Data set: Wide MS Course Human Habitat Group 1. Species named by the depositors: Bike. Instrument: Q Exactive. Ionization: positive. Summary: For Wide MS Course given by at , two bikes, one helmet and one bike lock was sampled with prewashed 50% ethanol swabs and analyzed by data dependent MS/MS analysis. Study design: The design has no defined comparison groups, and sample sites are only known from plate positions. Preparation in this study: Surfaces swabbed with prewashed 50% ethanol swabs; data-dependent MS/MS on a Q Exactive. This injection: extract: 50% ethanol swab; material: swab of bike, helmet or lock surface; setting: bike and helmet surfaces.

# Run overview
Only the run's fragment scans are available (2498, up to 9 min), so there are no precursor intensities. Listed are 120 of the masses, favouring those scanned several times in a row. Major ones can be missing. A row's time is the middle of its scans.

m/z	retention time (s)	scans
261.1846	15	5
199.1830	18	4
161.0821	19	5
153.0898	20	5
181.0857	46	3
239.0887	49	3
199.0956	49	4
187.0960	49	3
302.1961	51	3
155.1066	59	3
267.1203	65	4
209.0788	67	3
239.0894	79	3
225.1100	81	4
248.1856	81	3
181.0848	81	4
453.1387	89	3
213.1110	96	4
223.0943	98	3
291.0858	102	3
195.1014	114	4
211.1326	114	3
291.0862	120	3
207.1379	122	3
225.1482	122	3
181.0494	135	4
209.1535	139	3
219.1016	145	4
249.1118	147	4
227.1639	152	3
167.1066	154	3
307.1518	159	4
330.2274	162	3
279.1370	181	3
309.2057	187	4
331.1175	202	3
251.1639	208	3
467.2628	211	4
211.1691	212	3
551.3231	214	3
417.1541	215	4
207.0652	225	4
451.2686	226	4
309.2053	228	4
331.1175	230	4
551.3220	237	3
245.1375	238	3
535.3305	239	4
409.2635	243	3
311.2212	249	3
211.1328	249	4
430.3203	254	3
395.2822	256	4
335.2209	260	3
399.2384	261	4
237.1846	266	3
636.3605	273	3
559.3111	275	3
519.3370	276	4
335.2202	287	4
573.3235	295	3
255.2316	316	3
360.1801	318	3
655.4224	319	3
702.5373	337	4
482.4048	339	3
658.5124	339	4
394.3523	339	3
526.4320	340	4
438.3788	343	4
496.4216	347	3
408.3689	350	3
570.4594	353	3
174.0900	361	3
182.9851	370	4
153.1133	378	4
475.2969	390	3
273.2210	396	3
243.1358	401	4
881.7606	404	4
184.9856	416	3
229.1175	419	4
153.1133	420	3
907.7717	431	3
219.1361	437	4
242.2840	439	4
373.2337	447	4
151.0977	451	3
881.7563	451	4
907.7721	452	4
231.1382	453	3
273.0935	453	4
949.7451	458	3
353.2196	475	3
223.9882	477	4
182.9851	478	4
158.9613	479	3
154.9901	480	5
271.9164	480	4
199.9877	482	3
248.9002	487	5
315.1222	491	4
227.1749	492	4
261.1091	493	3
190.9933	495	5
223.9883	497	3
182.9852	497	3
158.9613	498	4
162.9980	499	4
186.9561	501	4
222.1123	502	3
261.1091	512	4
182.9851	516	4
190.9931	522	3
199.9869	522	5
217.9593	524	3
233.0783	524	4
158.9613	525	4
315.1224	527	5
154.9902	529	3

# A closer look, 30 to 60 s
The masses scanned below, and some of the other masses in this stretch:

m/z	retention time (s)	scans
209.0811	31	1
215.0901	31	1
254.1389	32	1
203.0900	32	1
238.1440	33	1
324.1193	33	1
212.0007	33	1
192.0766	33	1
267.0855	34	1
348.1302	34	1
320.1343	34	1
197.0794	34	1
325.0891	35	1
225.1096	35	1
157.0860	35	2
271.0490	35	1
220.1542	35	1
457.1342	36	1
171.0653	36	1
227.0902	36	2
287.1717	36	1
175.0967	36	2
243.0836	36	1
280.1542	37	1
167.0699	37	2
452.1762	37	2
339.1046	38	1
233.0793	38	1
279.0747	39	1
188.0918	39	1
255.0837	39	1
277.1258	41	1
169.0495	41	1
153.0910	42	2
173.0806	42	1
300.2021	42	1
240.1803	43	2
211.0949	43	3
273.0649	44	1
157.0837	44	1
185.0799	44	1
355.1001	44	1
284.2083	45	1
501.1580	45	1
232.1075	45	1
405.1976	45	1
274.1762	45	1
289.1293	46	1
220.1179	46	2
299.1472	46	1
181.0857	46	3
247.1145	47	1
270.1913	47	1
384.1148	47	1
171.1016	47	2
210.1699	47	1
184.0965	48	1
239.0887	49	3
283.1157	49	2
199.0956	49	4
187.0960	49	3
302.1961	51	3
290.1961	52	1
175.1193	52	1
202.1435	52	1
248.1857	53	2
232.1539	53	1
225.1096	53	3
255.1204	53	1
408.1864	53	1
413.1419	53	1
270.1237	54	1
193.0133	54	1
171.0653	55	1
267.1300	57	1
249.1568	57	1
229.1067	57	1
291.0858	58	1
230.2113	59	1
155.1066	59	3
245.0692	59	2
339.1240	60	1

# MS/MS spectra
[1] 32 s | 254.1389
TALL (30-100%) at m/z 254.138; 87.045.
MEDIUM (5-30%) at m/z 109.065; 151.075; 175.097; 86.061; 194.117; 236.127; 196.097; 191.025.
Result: The ion is C13H20NO4+. (p = 0.92).
Assigned peaks:
- 254.138: C13H20NO4+ (precursor)
- 236.127: C13H18NO3+ (loss of H2O)
- 196.097: C10H14NO3+ (loss of C3H6O)
- 194.117: C11H16NO2+ (loss of C2H4O2)
- 175.097: C8H15O4+ (loss of C5H5N)
- 151.075: C9H11O2+ (loss of C4H9NO2)
- 109.065: C7H9O+ (loss of C6H11NO3)
- 87.045: C4H7O2+ (loss of C9H13NO2)
- 86.061: C4H8NO+ (loss of C9H12O3)

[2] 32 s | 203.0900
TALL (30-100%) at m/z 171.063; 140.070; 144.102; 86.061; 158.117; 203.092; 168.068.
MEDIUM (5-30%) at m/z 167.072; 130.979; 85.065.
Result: By mass alone: 140.070 C7H10NO2+, 86.061 C4H8NO+, 85.065 C5H9O+.

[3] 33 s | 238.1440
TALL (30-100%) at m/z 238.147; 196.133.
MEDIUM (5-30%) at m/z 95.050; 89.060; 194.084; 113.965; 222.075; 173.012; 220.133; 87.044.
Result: Candidate ion formulas, none certain: C13H20NO3+, score 0.67. If right, neutral C13H19NO3, [M+H]+. Assuming C13H20NO3+: peaks explained: 220.133 C13H18NO2+, 196.133 C11H18NO2+, 95.050 C6H7O+, 87.044 C4H7O2+. Mass differences fit H2O to 220.133, C2H2O to 196.133.

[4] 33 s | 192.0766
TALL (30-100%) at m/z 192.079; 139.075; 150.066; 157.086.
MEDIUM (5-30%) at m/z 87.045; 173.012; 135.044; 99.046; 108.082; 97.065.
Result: Mass differences fit C2H2O to 150.066. By mass alone: 157.086 C8H13O3+, 97.065 C6H9O+, 87.045 C4H7O2+.

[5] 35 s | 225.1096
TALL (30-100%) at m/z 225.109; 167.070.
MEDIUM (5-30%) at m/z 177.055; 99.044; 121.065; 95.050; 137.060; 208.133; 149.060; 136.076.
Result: Ion formula probably C10H18NaO4+.

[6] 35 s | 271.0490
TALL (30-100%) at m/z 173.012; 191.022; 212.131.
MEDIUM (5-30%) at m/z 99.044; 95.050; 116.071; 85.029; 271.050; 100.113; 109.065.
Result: By mass alone: 116.071 C5H10NO2+, 109.065 C7H9O+, 99.044 C5H7O2+, 95.050 C6H7O+, 85.029 C4H5O2+.

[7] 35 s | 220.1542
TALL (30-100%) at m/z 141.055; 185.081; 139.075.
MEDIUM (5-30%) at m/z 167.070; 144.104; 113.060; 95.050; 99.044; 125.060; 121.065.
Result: The ion is C10H22NO4+. A better scan would help confirm this. Much of the strong signal is not assigned to this ion.

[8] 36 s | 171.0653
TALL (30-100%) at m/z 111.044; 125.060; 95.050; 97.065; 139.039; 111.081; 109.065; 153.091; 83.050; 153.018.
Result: The ion is C8H11O4+. Possibly formed in the source. (p = 1.00).
Assigned peaks:
- 139.039: C7H7O3+ (loss of CH4O)
- 125.060: C7H9O2+ (loss of CH2O2)
- 111.044: C6H7O2+ (loss of C2H4O2)
- 109.065: C7H9O+ (loss of CH2O3)
- 97.065: C6H9O+ (loss of C2H2O3)
- 95.050: C6H7O+ (loss of C2H4O3)
- 83.050: C5H7O+ (loss of C3H4O3)

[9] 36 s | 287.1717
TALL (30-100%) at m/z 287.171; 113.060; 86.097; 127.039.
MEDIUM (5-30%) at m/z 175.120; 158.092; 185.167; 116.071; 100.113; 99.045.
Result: Ion formula probably C12H23N4O4+. (p = 0.76).
Assigned peaks:
- 287.171: C12H23N4O4+ (precursor)
- 175.120: C6H15N4O2+ (loss of C6H8O2)
- 158.092: C6H12N3O2+ (loss of C6H11NO2)
- 127.039: C6H7O3+ (loss of C6H16N4O)
- 116.071: C5H10NO2+ (loss of C7H13N3O2)
- 113.060: C6H9O2+ (loss of C6H14N4O2)
- 100.113: C6H14N+ (loss of C6H9N3O4)
- 99.045: C5H7O2+ (loss of C7H16N4O2)
- 86.097: C5H12N+

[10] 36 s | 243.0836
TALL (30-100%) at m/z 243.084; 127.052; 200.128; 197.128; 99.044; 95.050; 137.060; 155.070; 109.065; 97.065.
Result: By mass alone: 99.044 C5H7O2+, 97.065 C6H9O+.

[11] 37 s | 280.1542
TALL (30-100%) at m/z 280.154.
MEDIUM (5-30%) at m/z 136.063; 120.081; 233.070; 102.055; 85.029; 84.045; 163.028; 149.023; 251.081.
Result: Ion formula probably C15H22NO4+.

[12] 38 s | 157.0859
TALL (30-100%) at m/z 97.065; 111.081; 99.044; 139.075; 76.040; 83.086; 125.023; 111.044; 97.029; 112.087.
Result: Likely formula C8H12O3 ([M+H]+, ion C8H13O3+). A better scan would help confirm this. (p = 0.90).
Assigned peaks:
- 139.075: C8H11O2+ (loss of H2O)
- 111.081: C7H11O+ (loss of CH2O2)
- 111.044: C6H7O2+ (loss of C2H6O)
- 99.044: C5H7O2+ (loss of C3H6O)
- 97.065: C6H9O+ (loss of C2H4O2)
- 97.029: C5H5O2+ (loss of C3H8O)
- 83.086: C6H11+ (loss of C2H2O3)

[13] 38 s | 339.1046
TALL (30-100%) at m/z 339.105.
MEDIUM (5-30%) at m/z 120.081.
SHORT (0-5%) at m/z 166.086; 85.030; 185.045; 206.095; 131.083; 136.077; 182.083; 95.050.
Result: By mass alone: 120.081 C8H10N+. Commonly read as 120.081 (phenylalanine immonium), though other structures fit.

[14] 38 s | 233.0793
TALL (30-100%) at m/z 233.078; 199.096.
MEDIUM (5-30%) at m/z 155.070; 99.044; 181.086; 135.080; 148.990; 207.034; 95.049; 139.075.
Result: Ion formula probably C11H14NaO4+. The call may need more than this one scan.

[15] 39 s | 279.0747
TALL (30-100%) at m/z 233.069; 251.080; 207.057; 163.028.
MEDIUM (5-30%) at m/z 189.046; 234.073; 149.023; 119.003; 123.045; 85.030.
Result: Reads as metal adduct ion. (p = 0.60)

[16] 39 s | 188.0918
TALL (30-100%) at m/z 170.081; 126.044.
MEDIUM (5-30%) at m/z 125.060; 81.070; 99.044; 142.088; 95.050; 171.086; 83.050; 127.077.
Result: Likely formula C8H13NO4 ([M+H]+, ion C8H14NO4+). (p = 0.83).
Assigned peaks:
- 170.081: C8H12NO3+ (loss of H2O)
- 125.060: C7H9O2+ (loss of CH5NO2)
- 99.044: C5H7O2+ (loss of C3H7NO2)
- 95.050: C6H7O+ (loss of C2H7NO3)
- 83.050: C5H7O+ (loss of C3H7NO3)
- 81.070: C6H9+ (loss of C2H5NO4)

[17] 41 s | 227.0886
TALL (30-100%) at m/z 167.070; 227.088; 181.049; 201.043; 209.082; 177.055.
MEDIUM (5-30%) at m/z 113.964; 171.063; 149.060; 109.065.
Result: Not annotated.

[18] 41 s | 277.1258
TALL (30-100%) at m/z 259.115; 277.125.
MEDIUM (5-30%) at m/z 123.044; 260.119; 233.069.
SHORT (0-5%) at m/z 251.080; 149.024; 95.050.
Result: Likely formula C10H22O7 ([M+Na]+, ion C10H22NaO7+). (p = 0.73).
Chance of each structure for C10H22O7 [M+Na]+:
- Dipentaerythritol, OCC(CO)(CO)COCC(CO)(CO)CO (0.10)
- other (0.90)
Assigned peaks:
- 277.125: C10H22NaO7+ (precursor)
- 259.115: C10H20NaO6+ (loss of H2O)
- 123.044: C7H7O2+

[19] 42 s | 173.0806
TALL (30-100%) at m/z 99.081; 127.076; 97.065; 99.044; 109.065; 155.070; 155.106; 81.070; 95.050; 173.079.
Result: The ion is C8H13O4+. (p = 1.00).
Assigned peaks:
- 173.079: C8H13O4+ (precursor)
- 155.070: C8H11O3+ (loss of H2O)
- 127.076: C7H11O2+ (loss of CH2O2)
- 109.065: C7H9O+ (loss of CH2O2 + H2O)
- 99.081: C6H11O+ (loss of C2H2O3)
- 99.044: C5H7O2+ (loss of C3H6O2)
- 97.065: C6H9O+ (loss of C2H4O3)
- 95.050: C6H7O+ (loss of C2H6O3)
- 81.070: C6H9+ (loss of C2H4O4)

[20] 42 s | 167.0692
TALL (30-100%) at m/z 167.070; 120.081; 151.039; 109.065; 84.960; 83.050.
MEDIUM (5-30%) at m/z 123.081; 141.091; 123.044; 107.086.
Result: By mass alone: 123.044 C7H7O2+, 109.065 C7H9O+, 107.086 C8H11+, 83.050 C5H7O+.

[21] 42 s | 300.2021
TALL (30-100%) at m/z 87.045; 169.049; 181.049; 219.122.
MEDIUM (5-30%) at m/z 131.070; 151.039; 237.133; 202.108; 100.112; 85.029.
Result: [M+NH4]+ of C12H26O7; best candidate, uncertain: Hexaethylene glycol, OCCOCCOCCOCCOCCOCCO. A better scan would help confirm this. (p = 0.56).
Chance of each structure for C12H26O7 [M+NH4]+:
- Hexaethylene glycol, OCCOCCOCCOCCOCCOCCO (0.56)
- other (0.44)
Assigned peaks:
- 237.133: C10H21O6+
- 219.122: C10H19O5+
- 202.108: C9H16NO4+
- 131.070: C6H11O3+
- 87.045: C4H7O2+
- 85.029: C4H5O2+

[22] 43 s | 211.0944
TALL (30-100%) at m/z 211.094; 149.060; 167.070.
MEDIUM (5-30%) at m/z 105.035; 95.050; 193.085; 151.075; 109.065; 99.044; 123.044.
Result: Ion formula probably C9H16NaO4+. The call may need more than this one scan.

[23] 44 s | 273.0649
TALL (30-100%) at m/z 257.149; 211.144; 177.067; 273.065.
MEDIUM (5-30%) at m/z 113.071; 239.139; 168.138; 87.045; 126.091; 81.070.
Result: By mass alone: 126.091 C7H12NO+, 113.071 C5H9N2O+, 87.045 C4H7O2+, 81.070 C6H9+.

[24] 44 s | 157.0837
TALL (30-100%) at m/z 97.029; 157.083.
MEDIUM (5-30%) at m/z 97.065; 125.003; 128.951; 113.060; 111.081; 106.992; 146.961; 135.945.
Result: Ion formula probably C6H14NaO3+. The call may need more than this one scan. Much of the strong signal is not assigned to this ion.

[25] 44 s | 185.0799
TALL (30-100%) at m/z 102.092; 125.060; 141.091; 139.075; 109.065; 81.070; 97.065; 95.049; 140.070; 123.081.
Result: Likely formula C9H12O4 ([M+H]+, ion C9H13O4+). (p = 0.78).
Chance of each structure for C9H12O4 [M+H]+:
- Vanylglycol, COc1cc(C(O)CO)ccc1O (0.15)
- other (0.85)
Assigned peaks:
- 141.091: C8H13O2+ (loss of CO2)
- 139.075: C8H11O2+ (loss of CH2O2)
- 125.060: C7H9O2+ (loss of C2H4O2)
- 109.065: C7H9O+ (loss of C2H4O3)
- 97.065: C6H9O+ (loss of C3H4O3)
- 95.049: C6H7O+ (loss of C3H6O3)
- 81.070: C6H9+ (loss of C3H4O4)

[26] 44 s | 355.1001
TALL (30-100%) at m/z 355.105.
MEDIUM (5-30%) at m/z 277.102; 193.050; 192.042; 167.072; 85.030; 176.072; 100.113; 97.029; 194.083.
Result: Not annotated.

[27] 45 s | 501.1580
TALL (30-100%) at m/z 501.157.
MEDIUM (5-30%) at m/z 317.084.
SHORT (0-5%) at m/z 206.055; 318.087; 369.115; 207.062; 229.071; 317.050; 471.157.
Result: Tentatively COc1cc(OC)c(OC2OC(COC3OCC(O)(CO)C3O)C(O)C(O)C2O)c(OC)c1 or a related isomer (C20H30O13, [M+Na]+). (p = 0.51). Likely class: Organooxygen compounds.
Assigned peaks:
- 501.157: C20H30NaO13+ (precursor)
- 369.115: C15H22NaO9+ (loss of C5H8O4)
- 317.084: C11H18NaO9+ (loss of C9H12O4)
- 317.050: C12H13O10+ (loss of C8H17NaO3)
- 229.071: C10H13O6+
- 206.055: C9H11NaO4+•

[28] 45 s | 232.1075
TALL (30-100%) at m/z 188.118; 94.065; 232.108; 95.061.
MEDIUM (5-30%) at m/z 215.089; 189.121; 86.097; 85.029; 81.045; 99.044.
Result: Ion formula probably C12H14N3O2+. The call may need more than this one scan. (p = 0.82).
Assigned peaks:
- 232.108: C12H14N3O2+ (precursor)
- 188.118: C11H14N3+ (loss of CO2)
- 99.044: C5H7O2+ (loss of C7H7N3)
- 95.061: C5H7N2+ (loss of C7H7NO2)
- 94.065: C6H8N+ (loss of C6H6N2O2)
- 85.029: C4H5O2+ (loss of C8H9N3)
- 81.045: C4H5N2+ (loss of C8H9NO2)

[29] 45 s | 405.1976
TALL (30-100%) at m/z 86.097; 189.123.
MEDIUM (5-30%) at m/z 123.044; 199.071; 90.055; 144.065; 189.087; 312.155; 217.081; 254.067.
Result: Likely formula C16H28N4O8 ([M+H]+, ion C16H29N4O8+). (p = 0.98). Likely class: Polypeptides.
Chance of each structure for C16H28N4O8 [M+H]+:
- CC(C)CC(NC(=O)C(NC(=O)C(N)CC(=O)O)C(C)O)C(=O)NCC(=O)O (in silico) (0.14)
- CCC(C)C(NC(=O)C(NC(=O)C(N)CC(=O)O)C(C)O)C(=O)NCC(=O)O (in silico) (0.04)
- other (0.82)
Assigned peaks:
- 312.155: C14H22N3O5+ (loss of C2H7NO3)
- 217.081: C8H13N2O5+ (loss of C8H16N2O3)
- 199.071: C8H11N2O4+
- 189.123: C8H17N2O3+
- 189.087: C7H13N2O4+
- 144.065: C6H10NO3+
- 123.044: C7H7O2+
- 90.055: C3H8NO2+
- 86.097: C5H12N+

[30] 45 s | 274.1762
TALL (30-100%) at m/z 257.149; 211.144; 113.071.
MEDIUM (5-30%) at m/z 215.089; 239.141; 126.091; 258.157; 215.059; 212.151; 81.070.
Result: Candidate ion formulas, none certain: C12H24N3O4+, score 0.96. If right, neutral C12H23N3O4, [M+H]+. Assuming C12H24N3O4+: fragment formulas: 257.149 C12H21N2O4+, 211.144 C11H19N2O2+, 126.091 C7H12NO+, 113.071 C5H9N2O+, 81.070 C6H9+. Mass differences fit NH3 to 257.149, H2O + NH3 to 239.141.

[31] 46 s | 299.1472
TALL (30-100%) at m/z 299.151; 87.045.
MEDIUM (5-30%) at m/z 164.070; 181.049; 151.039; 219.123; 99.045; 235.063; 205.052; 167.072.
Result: By mass alone: 87.045 C4H7O2+.

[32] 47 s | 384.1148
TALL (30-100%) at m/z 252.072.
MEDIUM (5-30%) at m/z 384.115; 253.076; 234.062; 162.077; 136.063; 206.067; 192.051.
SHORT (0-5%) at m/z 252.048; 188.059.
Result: C14H17N5O8, seen as [M+H]+. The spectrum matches S-N6-succinyladenosine, O=C(O)CC(Nc1ncnc2c1ncn2C1OC(CO)C(O)C1O)C(=O)O (MSI level 2).
Assigned peaks:
- 384.115: C14H18N5O8+ (precursor)
- 252.072: C9H10N5O4+ from *n1cnc2c(NC(CC(=O)O)C(=O)O)ncnc21
- 234.062: C9H8N5O3+ (loss of C5H10O5)
- 206.067: C8H8N5O2+ (loss of C6H10O6)
- 162.077: C7H8N5+

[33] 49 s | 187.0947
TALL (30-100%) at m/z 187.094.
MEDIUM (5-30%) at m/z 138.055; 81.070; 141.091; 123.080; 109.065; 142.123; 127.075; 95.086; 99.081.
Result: By mass alone: 141.091 C8H13O2+, 127.075 C7H11O2+, 109.065 C7H9O+.

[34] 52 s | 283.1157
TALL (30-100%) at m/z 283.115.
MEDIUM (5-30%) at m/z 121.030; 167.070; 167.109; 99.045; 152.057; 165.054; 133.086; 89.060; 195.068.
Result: By mass alone: 99.045 C5H7O2+, 89.060 C4H9O2+. Commonly read as 89.060 (polyethylene glycol unit), though other structures fit.

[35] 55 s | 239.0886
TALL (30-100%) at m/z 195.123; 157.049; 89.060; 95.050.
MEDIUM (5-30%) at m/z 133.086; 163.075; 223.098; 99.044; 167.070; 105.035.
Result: By mass alone: 99.044 C5H7O2+, 95.050 C6H7O+, 89.060 C4H9O2+. Commonly read as 89.060 (polyethylene glycol unit), though other structures fit.

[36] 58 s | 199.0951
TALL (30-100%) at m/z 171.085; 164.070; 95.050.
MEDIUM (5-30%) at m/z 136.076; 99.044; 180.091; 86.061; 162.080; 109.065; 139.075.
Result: Mass differences fit C2H4O2 to 139.075. By mass alone: 136.076 C8H10NO+, 109.065 C7H9O+, 99.044 C5H7O2+, 95.050 C6H7O+. Commonly read as 136.076 (tyrosine immonium), though other structures fit.

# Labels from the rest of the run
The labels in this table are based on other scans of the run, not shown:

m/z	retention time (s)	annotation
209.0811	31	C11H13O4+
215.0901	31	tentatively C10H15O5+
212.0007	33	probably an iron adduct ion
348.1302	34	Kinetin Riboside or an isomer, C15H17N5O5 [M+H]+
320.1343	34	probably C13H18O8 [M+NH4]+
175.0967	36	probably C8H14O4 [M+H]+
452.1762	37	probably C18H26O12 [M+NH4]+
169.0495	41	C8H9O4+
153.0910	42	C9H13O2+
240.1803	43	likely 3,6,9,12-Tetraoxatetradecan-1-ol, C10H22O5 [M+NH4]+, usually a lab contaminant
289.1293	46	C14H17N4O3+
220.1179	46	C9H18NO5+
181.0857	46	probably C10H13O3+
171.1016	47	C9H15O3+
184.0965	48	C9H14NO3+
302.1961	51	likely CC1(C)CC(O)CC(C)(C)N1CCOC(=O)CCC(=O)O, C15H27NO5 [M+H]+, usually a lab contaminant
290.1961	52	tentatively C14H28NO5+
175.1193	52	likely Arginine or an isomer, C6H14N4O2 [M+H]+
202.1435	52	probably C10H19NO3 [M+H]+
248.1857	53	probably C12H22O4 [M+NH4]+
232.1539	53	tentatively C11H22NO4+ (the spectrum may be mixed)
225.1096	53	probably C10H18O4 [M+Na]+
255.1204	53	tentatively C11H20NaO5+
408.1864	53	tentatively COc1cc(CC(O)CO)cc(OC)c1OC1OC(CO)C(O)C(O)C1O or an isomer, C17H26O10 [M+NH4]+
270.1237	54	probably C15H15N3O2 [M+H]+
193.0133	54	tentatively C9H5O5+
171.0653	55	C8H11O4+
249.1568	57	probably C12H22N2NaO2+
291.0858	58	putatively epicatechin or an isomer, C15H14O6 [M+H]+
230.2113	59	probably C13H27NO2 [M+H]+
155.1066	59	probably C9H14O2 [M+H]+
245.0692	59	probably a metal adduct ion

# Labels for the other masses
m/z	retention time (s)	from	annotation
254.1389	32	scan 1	C13H20NO4+
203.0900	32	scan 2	unknown
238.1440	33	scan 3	unknown
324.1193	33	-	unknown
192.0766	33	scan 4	unknown
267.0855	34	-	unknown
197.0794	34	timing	probably [M+Na]+ of the molecule that gives 175.0967 (C8H14O4)
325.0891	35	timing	probably [M+Na]+ of the molecule that gives 320.1343 (C13H18O8)
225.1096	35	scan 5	tentatively C10H18NaO4+
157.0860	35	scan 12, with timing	probably [M+H-H2O]+ of the molecule that gives 175.0967 (C8H14O4)
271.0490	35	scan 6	unknown
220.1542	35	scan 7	probably C10H22NO4+ (the spectrum may be mixed)
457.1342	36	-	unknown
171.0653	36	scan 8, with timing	probably [M+H-NH3]+ of the molecule that gives 188.0918 (C8H13NO4)
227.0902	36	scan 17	unknown
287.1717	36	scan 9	tentatively C12H23N4O4+
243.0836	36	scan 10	unknown
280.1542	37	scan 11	tentatively C15H22NO4+
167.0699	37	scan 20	unknown
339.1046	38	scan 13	unknown
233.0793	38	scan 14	tentatively C11H14NaO4+
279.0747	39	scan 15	probably a metal adduct ion
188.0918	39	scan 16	probably C8H13NO4 [M+H]+
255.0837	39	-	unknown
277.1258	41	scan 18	probably C10H22O7 [M+Na]+
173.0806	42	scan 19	C8H13O4+
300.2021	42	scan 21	tentatively Hexaethylene glycol, C12H26O7 [M+NH4]+, usually a lab contaminant
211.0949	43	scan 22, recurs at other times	tentatively C9H16NaO4+ (perhaps background, or a peak's tail)
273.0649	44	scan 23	unknown
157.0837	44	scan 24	tentatively C6H14NaO3+ (the spectrum may be mixed)
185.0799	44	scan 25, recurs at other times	probably C9H12O4 [M+H]+ (perhaps background, or a peak's tail)
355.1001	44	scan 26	unknown
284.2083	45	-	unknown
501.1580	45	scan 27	tentatively COc1cc(OC)c(OC2OC(COC3OCC(O)(CO)C3O)C(O)C(O)C2O)c(OC)c1 or an isomer, C20H30O13 [M+Na]+
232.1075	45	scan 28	tentatively C12H14N3O2+
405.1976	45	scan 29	probably C16H28N4O8 [M+H]+
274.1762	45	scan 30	unknown
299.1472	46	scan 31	unknown
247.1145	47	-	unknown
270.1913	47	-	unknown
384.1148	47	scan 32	putatively S-N6-succinyladenosine, C14H17N5O8 [M+H]+
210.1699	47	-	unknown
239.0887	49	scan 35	unknown
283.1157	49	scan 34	unknown
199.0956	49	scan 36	unknown
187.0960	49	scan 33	unknown
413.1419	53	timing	probably [M+Na]+ of the molecule that gives 408.1864 (tentatively COc1cc(CC(O)CO)cc(OC)c1OC1OC(CO)C(O)C(O)C1O or an isomer)
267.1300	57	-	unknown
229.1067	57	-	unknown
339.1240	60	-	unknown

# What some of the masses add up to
- At 34 s, 2 masses probably come from one molecule, C13H18O8: 320.1343 [M+NH4]+ and 325.0891 [M+Na]+.
- At 36 s, 3 masses probably come from one molecule, C8H14O4: 175.0967 [M+H]+, 197.0794 [M+Na]+ and 157.0860 [M+H-H2O]+.
- At 39 s, 2 masses probably come from one molecule, C8H13NO4: 188.0918 [M+H]+ and 171.0653 [M+H-NH3]+.
- At 53 s, 2 masses probably come from one molecule, tentatively COc1cc(CC(O)CO)cc(OC)c1OC1OC(CO)C(O)C(O)C1O or an isomer (C17H26O10): 408.1864 [M+NH4]+ and 413.1419 [M+Na]+.